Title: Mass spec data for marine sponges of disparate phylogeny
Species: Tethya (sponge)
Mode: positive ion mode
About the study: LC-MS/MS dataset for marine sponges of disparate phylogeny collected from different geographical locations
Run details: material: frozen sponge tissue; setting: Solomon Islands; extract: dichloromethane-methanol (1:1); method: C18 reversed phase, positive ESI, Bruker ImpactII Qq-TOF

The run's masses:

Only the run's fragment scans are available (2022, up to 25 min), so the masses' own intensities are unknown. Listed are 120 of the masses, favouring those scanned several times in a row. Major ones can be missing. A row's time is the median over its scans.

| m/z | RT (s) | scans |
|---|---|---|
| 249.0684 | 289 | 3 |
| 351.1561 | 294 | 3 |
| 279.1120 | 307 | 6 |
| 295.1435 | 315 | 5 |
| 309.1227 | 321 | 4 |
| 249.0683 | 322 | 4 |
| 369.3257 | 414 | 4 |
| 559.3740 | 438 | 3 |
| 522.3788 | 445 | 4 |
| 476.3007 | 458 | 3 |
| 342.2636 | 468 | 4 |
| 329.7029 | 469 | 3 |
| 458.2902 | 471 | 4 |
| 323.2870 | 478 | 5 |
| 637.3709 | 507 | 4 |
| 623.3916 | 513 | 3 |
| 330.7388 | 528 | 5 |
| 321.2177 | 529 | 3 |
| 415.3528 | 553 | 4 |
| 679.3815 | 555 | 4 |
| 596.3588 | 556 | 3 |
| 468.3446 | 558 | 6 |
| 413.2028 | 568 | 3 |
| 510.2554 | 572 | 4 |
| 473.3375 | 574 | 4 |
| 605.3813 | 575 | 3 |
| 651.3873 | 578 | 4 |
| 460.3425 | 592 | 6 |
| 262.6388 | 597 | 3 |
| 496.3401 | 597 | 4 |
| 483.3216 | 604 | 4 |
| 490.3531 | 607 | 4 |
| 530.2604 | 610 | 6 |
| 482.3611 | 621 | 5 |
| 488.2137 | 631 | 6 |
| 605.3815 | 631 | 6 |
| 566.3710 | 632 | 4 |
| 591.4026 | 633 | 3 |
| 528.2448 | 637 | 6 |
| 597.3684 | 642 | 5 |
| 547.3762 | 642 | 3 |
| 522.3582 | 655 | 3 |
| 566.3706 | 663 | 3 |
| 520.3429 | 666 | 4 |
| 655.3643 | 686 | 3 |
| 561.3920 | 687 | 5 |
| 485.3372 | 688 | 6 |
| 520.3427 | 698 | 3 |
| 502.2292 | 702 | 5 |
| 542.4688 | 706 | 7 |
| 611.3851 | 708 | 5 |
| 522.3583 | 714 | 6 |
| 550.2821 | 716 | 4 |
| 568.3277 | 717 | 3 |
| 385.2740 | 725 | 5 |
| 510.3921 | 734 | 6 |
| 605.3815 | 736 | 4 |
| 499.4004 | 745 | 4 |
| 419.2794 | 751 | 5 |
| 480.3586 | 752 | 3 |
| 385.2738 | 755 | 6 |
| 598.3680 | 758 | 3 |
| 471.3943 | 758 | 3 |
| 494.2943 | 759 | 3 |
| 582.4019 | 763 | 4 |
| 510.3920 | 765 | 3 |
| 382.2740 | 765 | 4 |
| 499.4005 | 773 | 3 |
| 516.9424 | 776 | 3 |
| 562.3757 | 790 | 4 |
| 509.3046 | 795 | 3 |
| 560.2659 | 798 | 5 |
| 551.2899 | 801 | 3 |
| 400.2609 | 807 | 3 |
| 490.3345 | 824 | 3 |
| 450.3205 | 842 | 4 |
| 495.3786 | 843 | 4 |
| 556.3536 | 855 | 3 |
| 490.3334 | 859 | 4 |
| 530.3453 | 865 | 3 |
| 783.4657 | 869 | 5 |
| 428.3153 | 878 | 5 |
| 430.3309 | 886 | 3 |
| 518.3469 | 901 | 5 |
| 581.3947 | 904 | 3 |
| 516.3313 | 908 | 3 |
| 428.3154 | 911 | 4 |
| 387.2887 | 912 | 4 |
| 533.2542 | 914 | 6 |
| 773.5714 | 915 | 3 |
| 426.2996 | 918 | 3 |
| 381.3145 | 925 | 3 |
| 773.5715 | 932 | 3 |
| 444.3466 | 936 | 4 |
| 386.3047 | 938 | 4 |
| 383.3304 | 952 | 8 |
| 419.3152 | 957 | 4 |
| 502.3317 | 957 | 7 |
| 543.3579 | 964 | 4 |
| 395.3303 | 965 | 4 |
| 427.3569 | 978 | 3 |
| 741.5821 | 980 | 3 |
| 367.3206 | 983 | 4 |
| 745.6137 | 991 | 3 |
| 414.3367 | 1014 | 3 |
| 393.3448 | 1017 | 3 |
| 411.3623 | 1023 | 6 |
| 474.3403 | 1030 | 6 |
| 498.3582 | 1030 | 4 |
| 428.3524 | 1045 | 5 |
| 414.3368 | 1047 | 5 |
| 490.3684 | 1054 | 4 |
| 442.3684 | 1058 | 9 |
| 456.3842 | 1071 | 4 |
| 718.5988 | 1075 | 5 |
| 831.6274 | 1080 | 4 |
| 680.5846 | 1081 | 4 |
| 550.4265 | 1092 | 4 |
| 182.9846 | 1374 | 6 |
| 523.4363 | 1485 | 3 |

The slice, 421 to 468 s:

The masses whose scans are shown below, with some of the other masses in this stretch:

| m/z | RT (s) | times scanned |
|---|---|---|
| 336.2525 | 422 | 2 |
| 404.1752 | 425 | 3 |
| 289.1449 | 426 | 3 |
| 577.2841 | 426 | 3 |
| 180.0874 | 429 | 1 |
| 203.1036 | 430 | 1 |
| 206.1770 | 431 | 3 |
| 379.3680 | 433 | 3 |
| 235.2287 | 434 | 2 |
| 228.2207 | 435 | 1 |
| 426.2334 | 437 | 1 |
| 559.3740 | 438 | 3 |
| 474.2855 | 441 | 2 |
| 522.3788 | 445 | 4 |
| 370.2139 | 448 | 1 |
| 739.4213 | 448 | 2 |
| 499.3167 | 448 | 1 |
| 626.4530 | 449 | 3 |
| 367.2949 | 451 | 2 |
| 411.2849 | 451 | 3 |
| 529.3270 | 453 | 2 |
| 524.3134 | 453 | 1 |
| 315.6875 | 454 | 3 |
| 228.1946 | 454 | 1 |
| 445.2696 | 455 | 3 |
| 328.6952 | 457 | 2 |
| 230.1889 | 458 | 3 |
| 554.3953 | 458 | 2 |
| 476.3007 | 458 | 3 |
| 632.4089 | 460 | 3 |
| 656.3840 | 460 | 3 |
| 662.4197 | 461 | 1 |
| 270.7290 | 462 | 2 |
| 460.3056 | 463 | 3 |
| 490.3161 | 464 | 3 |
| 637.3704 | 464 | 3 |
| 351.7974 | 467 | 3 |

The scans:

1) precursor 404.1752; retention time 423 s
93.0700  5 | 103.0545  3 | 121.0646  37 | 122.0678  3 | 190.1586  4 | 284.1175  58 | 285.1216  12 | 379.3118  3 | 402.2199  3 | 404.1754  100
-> Small ions: 93.0700 C7H9+. No formula scored well. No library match.

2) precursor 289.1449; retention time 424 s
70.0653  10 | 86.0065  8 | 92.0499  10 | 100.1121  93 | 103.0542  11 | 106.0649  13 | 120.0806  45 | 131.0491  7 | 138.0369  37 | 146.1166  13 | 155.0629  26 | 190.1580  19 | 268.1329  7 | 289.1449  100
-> Small ions: 120.0806 C8H10N+, 106.0649 C7H8N+, 103.0542 C8H7+, 100.1121 C6H14N+, 92.0499 C6H6N+, 70.0653 C4H8N+. Commonly read as 120.0806 (phenylalanine immonium), though other structures fit. No formula scored well. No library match.

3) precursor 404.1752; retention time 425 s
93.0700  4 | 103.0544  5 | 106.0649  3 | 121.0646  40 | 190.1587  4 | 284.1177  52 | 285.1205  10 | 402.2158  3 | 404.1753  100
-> Small ions: 106.0649 C7H8N+, 103.0544 C8H7+, 93.0700 C7H9+. No formula scored well. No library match.

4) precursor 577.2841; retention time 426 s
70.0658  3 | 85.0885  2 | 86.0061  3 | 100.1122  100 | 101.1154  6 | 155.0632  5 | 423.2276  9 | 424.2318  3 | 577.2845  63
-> Ion C32H41N4O4S+, likely [M+H]+ of C32H40N4O4S; structure open.
Ranked candidates for C32H40N4O4S [M+H]+:
- CC(C)C(C(=O)OC(Cc1ccccc1)C(=O)NC(Cc1ccccc1)C(=O)N1CCCC1c1nccs1)N(C)C (in silico) (0.14)
- other (0.86)
Peaks:
- 100.1122 C6H14N+
- 155.0632 C7H11N2S+
- 577.2845 precursor

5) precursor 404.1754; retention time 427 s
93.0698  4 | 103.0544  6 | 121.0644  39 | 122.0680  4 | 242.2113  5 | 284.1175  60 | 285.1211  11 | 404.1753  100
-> Small ions: 103.0544 C8H7+, 93.0698 C7H9+. No formula scored well. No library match.

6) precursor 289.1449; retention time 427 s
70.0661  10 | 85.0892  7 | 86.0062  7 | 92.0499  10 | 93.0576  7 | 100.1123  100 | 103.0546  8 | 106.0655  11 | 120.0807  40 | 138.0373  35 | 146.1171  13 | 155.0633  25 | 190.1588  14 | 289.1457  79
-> Small ions: 120.0807 C8H10N+, 106.0655 C7H8N+, 103.0546 C8H7+, 100.1123 C6H14N+, 92.0499 C6H6N+, 70.0661 C4H8N+. Commonly read as 120.0807 (phenylalanine immonium), though other structures fit. No formula scored well. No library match.

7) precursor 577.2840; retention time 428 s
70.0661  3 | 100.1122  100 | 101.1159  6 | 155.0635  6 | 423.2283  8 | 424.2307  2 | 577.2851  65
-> Ion C32H41N4O4S+, likely [M+H]+ of C32H40N4O4S; structure open.
Ranked candidates for C32H40N4O4S [M+H]+:
- CC(C)C(C(=O)OC(Cc1ccccc1)C(=O)NC(Cc1ccccc1)C(=O)N1CCCC1c1nccs1)N(C)C (in silico) (0.14)
- other (0.86)
Peaks:
- 100.1122 C6H14N+
- 155.0635 C7H11N2S+
- 577.2851 precursor

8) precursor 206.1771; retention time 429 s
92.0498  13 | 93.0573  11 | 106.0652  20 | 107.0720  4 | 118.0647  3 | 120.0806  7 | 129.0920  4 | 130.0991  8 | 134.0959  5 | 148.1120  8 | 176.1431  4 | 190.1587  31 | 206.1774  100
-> Small ions: 148.1120 C10H14N+, 134.0959 C9H12N+. No formula scored well. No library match.

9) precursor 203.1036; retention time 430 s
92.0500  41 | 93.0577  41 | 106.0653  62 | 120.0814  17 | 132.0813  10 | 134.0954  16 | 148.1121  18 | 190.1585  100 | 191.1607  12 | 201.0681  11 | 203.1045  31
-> No formula scored well. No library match.

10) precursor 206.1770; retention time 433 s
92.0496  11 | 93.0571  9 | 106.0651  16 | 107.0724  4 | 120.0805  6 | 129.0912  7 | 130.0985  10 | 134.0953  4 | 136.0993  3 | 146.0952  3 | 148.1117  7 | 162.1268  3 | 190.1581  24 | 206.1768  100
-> Small ions: 148.1117 C10H14N+. No formula scored well. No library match.

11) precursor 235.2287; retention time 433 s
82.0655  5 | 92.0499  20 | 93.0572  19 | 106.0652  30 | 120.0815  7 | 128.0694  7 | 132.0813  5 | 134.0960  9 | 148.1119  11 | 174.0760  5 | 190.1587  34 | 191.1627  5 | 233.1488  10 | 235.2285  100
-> No formula scored well. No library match.

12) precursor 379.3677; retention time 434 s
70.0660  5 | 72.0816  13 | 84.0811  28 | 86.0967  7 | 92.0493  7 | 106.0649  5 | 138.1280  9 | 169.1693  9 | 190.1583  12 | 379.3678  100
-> Ion formula C24H47N2O+; adduct and structure open.
Peaks:
- 70.0660 C4H8N+
- 72.0816 C4H10N+
- 84.0811 C5H10N+
- 86.0967 C5H12N+
- 92.0493 C6H6N+
- 106.0649 C7H8N+
- 138.1280 C9H16N+
- 169.1693 C10H21N2+
- 190.1583 C13H20N+
- 379.3678 precursor

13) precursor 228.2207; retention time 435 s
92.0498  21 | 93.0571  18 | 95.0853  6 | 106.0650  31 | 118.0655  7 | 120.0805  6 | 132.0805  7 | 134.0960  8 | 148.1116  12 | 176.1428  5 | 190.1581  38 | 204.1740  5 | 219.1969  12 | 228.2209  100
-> No formula scored well. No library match.

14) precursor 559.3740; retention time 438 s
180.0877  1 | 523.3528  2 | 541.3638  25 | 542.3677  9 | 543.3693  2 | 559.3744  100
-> Ion formula probably C32H51N2O6+.
Ranked candidates for C32H50N2O6 [M+H]+:
- CC1CC(C)CC(C)C(O)C(C#N)=CC=CCC(C2CCCC2C(=O)N2CCOCC2)OC(=O)CC(O)C(C)C1 (0.12)
- CC1(C)CC(C(CC(=O)O)NC(=O)CON=C2C=C3CCC4C(CCC5(C)C4CCC5(C)O)C3(C)CC2)CCO1 (0.04)
- other (0.84)
Peaks:
- 180.0877 C6H14NO5+
- 523.3528 C32H47N2O4+
- 541.3638 C32H49N2O5+
- 559.3744 precursor

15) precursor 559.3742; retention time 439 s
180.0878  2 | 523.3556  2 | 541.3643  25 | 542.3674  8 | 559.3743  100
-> Ion formula probably C32H51N2O6+.
Ranked candidates for C32H50N2O6 [M+H]+:
- CC1CC(C)CC(C)C(O)C(C#N)=CC=CCC(C2CCCC2C(=O)N2CCOCC2)OC(=O)CC(O)C(C)C1 (0.12)
- CC1(C)CC(C(CC(=O)O)NC(=O)CON=C2C=C3CCC4C(CCC5(C)C4CCC5(C)O)C3(C)CC2)CCO1 (0.04)
- other (0.84)
Peaks:
- 180.0878 C6H14NO5+
- 523.3556 C32H47N2O4+
- 541.3643 C32H49N2O5+
- 559.3743 precursor

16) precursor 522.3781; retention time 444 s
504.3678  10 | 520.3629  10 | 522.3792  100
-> Ion formula probably C30H52NO6+. This scan alone may not settle the call.
Ranked candidates for C30H48O6 [M+NH4]+:
- CC12CCC(C(C)(C)O)(OCC34CCC56CC57CCC(O)C(C)(C)C7CCC6C3(C)C(O)C(O)C14)O2 (0.15)
- CC1C(O)C2OC3(OC2C(C)(C)O)C1C1(C)CCC24CC25CCC(O)C(C)(C)C5CCC4C1(C)C3O (0.05)
- CC1CC2OC3(CC4(C)C5C(O)C(O)C6C(C)(C)C(O)CCC67CC57CCC4(C)C13)OC2C(C)(C)O (0.03)
- other (0.77)
Peaks:
- 504.3678 C30H50NO5+
- 522.3792 precursor

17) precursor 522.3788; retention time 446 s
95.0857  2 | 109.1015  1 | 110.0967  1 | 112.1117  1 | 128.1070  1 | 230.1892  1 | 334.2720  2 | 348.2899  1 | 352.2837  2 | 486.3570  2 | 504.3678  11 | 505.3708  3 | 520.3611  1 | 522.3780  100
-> Ion C30H52NO6+, likely [M+H]+ of C30H51NO6; structure open.
Peaks:
- 95.0857 C7H11+
- 109.1015 C8H13+
- 110.0967 C7H12N+
- 112.1117 C7H14N+
- 128.1070 C7H14NO+
- 230.1892 C16H24N+
- 334.2720 C21H36NO2+
- 348.2899 C22H38NO2+
- 352.2837 C21H38NO3+
- 486.3570 C30H48NO4+
- 504.3678 C30H50NO5+
- 522.3780 precursor

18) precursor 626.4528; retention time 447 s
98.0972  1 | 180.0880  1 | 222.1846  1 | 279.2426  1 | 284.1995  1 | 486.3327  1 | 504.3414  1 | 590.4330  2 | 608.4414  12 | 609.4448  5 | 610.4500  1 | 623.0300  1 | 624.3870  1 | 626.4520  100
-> Ion formula probably C37H60N3O5+.
Ranked candidates for C37H59N3O5 [M+H]+:
- CCCCCC1C=CC(CCCCCC(C(=O)O)C(O)CCC2(O)CC(CC3=CCNC(N)=C3)CC2CC2=NC=CC2)C(O)C1 (in silico) (0.14)
- CCCCCC1C=CC(CCCCCC(C(=O)O)C(O)C2C=CC3C(Cc4ccnc(N)c4)C(CNCC)CC3(O)C2)C(O)C1 (0.03)
- other (0.83)
Peaks:
- 98.0972 C6H12N+
- 222.1846 C14H24NO+
- 279.2426 C17H31N2O+
- 284.1995 C19H26NO+
- 486.3327 C28H44N3O4+
- 504.3414 C28H46N3O5+
- 590.4330 C37H56N3O3+
- 608.4414 C37H58N3O4+
- 626.4520 precursor

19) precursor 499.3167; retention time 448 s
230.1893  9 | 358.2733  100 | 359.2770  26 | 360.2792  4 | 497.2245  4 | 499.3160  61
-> Tentative formulas, best first: C29H43N2O5+, score 0.18. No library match.

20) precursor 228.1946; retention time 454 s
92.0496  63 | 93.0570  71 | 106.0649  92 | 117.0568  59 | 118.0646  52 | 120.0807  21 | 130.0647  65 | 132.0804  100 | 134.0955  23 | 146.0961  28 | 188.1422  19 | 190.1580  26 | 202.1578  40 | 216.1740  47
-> Ion formula C13H26NO2+; adduct and structure open. This scan alone may not settle the call. Much of the strong signal is not assigned to this ion.

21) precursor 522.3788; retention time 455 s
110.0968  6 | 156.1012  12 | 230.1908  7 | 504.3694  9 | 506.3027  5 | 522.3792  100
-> Ion formula probably C30H52NO6+.
Ranked candidates for C30H48O6 [M+NH4]+:
- CC12CCC(C(C)(C)O)(OCC34CCC56CC57CCC(O)C(C)(C)C7CCC6C3(C)C(O)C(O)C14)O2 (0.18)
- CC1C(O)C2OC3(OC2C(C)(C)O)C1C1(C)CCC24CC25CCC(O)C(C)(C)C5CCC4C1(C)C3O (0.07)
- CC1CC2OC3(CC4(C)C5C(O)C(O)C6C(C)(C)C(O)CCC67CC57CCC4(C)C13)OC2C(C)(C)O (0.04)
- other (0.71)
Peaks:
- 110.0968 C7H12N+
- 156.1012 C8H14NO2+
- 230.1908 C16H24N+
- 504.3694 C30H50NO5+
- 522.3792 precursor

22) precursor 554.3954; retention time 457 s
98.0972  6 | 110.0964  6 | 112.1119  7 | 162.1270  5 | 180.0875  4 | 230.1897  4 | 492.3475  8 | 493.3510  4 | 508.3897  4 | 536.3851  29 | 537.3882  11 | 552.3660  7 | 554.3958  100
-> Ion formula probably C33H52N3O4+.
Ranked candidates:
- CC1C(O)CCC2CC(CCC3C#CCC4CC(C)(CCN4)NCC(O)(CC(=O)O)C4C=CC(O)C(C3)C4)CCN21 as [M+H-H2O]+ (0.24)
- CC(CCC(=O)N1CCN(c2ccccn2)CC1)C1CCC2C3C(O)CC4CC(O)CCC4(C)C3CC(O)C12C as [M+H]+ (0.03)
- other (0.73)
Peaks:
- 98.0972 C6H12N+
- 110.0964 C7H12N+
- 112.1119 C7H14N+
- 162.1270 C11H16N+
- 230.1897 C16H24N+
- 492.3475 C32H46NO3+
- 508.3897 C32H50N3O2+
- 536.3851 C33H50N3O3+
- 554.3958 precursor

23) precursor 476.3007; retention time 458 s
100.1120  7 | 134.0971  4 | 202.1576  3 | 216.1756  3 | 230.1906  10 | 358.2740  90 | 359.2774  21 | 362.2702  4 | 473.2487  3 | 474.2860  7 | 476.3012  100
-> Ion C27H42NO6+, likely [M+H]+ of C27H41NO6; structure open.
Peaks:
- 100.1120 C6H14N+
- 134.0971 C9H12N+
- 230.1906 C16H24N+
- 358.2740 C23H36NO2+
- 362.2702 C22H36NO3+
- 476.3012 precursor

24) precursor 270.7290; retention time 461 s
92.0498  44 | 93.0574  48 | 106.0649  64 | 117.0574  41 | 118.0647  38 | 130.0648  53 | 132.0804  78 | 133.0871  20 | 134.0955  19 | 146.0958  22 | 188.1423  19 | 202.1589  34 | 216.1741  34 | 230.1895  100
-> No formula scored well. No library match.

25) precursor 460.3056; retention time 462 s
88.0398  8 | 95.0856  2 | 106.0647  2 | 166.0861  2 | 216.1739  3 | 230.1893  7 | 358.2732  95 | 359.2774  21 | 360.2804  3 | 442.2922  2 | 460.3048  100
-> C27H42NO5+ fits the precursor's mass; [M+H]+ of C27H41NO5. Structure not assigned.
Peaks:
- 88.0398 C3H6NO2+
- 230.1893 C16H24N+
- 358.2732 C23H36NO2+
- 460.3048 precursor

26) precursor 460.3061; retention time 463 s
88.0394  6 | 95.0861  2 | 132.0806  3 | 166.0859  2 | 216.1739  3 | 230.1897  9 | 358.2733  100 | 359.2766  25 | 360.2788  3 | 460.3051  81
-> Best formula C27H41NO5 as [M+H]+; not identified further.
Peaks:
- 88.0394 C3H6NO2+
- 230.1897 C16H24N+
- 358.2733 C23H36NO2+
- 460.3051 precursor

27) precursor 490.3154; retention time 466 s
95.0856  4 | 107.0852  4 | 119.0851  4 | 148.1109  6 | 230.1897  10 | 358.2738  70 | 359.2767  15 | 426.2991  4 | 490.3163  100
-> Ion formula probably C28H44NO6+. This scan alone may not settle the call.
Peaks:
- 95.0856 C7H11+
- 107.0852 C8H11+
- 119.0851 C9H11+
- 148.1109 C10H14N+
- 230.1897 C16H24N+
- 358.2738 C23H36NO2+
- 426.2991 C27H40NO3+
- 490.3163 precursor

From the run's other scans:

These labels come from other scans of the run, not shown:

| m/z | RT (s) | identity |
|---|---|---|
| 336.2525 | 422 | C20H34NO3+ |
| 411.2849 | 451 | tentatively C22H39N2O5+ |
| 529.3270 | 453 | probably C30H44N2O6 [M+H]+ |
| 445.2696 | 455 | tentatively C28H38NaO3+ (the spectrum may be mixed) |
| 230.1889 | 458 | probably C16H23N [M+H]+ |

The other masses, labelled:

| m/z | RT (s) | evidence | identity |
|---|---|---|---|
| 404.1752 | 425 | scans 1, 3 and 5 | unassigned |
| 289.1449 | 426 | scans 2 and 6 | unassigned |
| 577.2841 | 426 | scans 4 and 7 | probably C32H40N4O4S [M+H]+ |
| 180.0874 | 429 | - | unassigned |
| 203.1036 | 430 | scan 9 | unassigned |
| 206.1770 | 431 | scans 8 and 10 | unassigned |
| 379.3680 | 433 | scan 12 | C24H47N2O+ |
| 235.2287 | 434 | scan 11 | unassigned |
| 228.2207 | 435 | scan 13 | unassigned |
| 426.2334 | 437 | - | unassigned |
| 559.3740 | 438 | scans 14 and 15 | tentatively C32H51N2O6+ |
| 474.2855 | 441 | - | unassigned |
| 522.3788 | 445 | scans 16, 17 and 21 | probably C30H51NO6 [M+H]+ |
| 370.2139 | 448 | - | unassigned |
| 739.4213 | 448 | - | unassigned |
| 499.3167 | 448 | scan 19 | unassigned |
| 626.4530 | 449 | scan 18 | tentatively C37H60N3O5+ |
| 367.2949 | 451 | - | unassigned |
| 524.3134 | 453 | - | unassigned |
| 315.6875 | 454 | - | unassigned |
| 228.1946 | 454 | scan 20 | probably C13H26NO2+ (the spectrum may be mixed) |
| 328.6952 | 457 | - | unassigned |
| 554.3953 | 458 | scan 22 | tentatively C33H52N3O4+ |
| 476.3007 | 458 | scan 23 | probably C27H41NO6 [M+H]+ |
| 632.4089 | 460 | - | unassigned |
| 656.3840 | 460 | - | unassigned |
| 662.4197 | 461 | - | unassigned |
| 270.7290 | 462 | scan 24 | unassigned |
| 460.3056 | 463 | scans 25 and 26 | probably C27H41NO5 [M+H]+ |
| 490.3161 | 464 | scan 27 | tentatively C28H44NO6+ |
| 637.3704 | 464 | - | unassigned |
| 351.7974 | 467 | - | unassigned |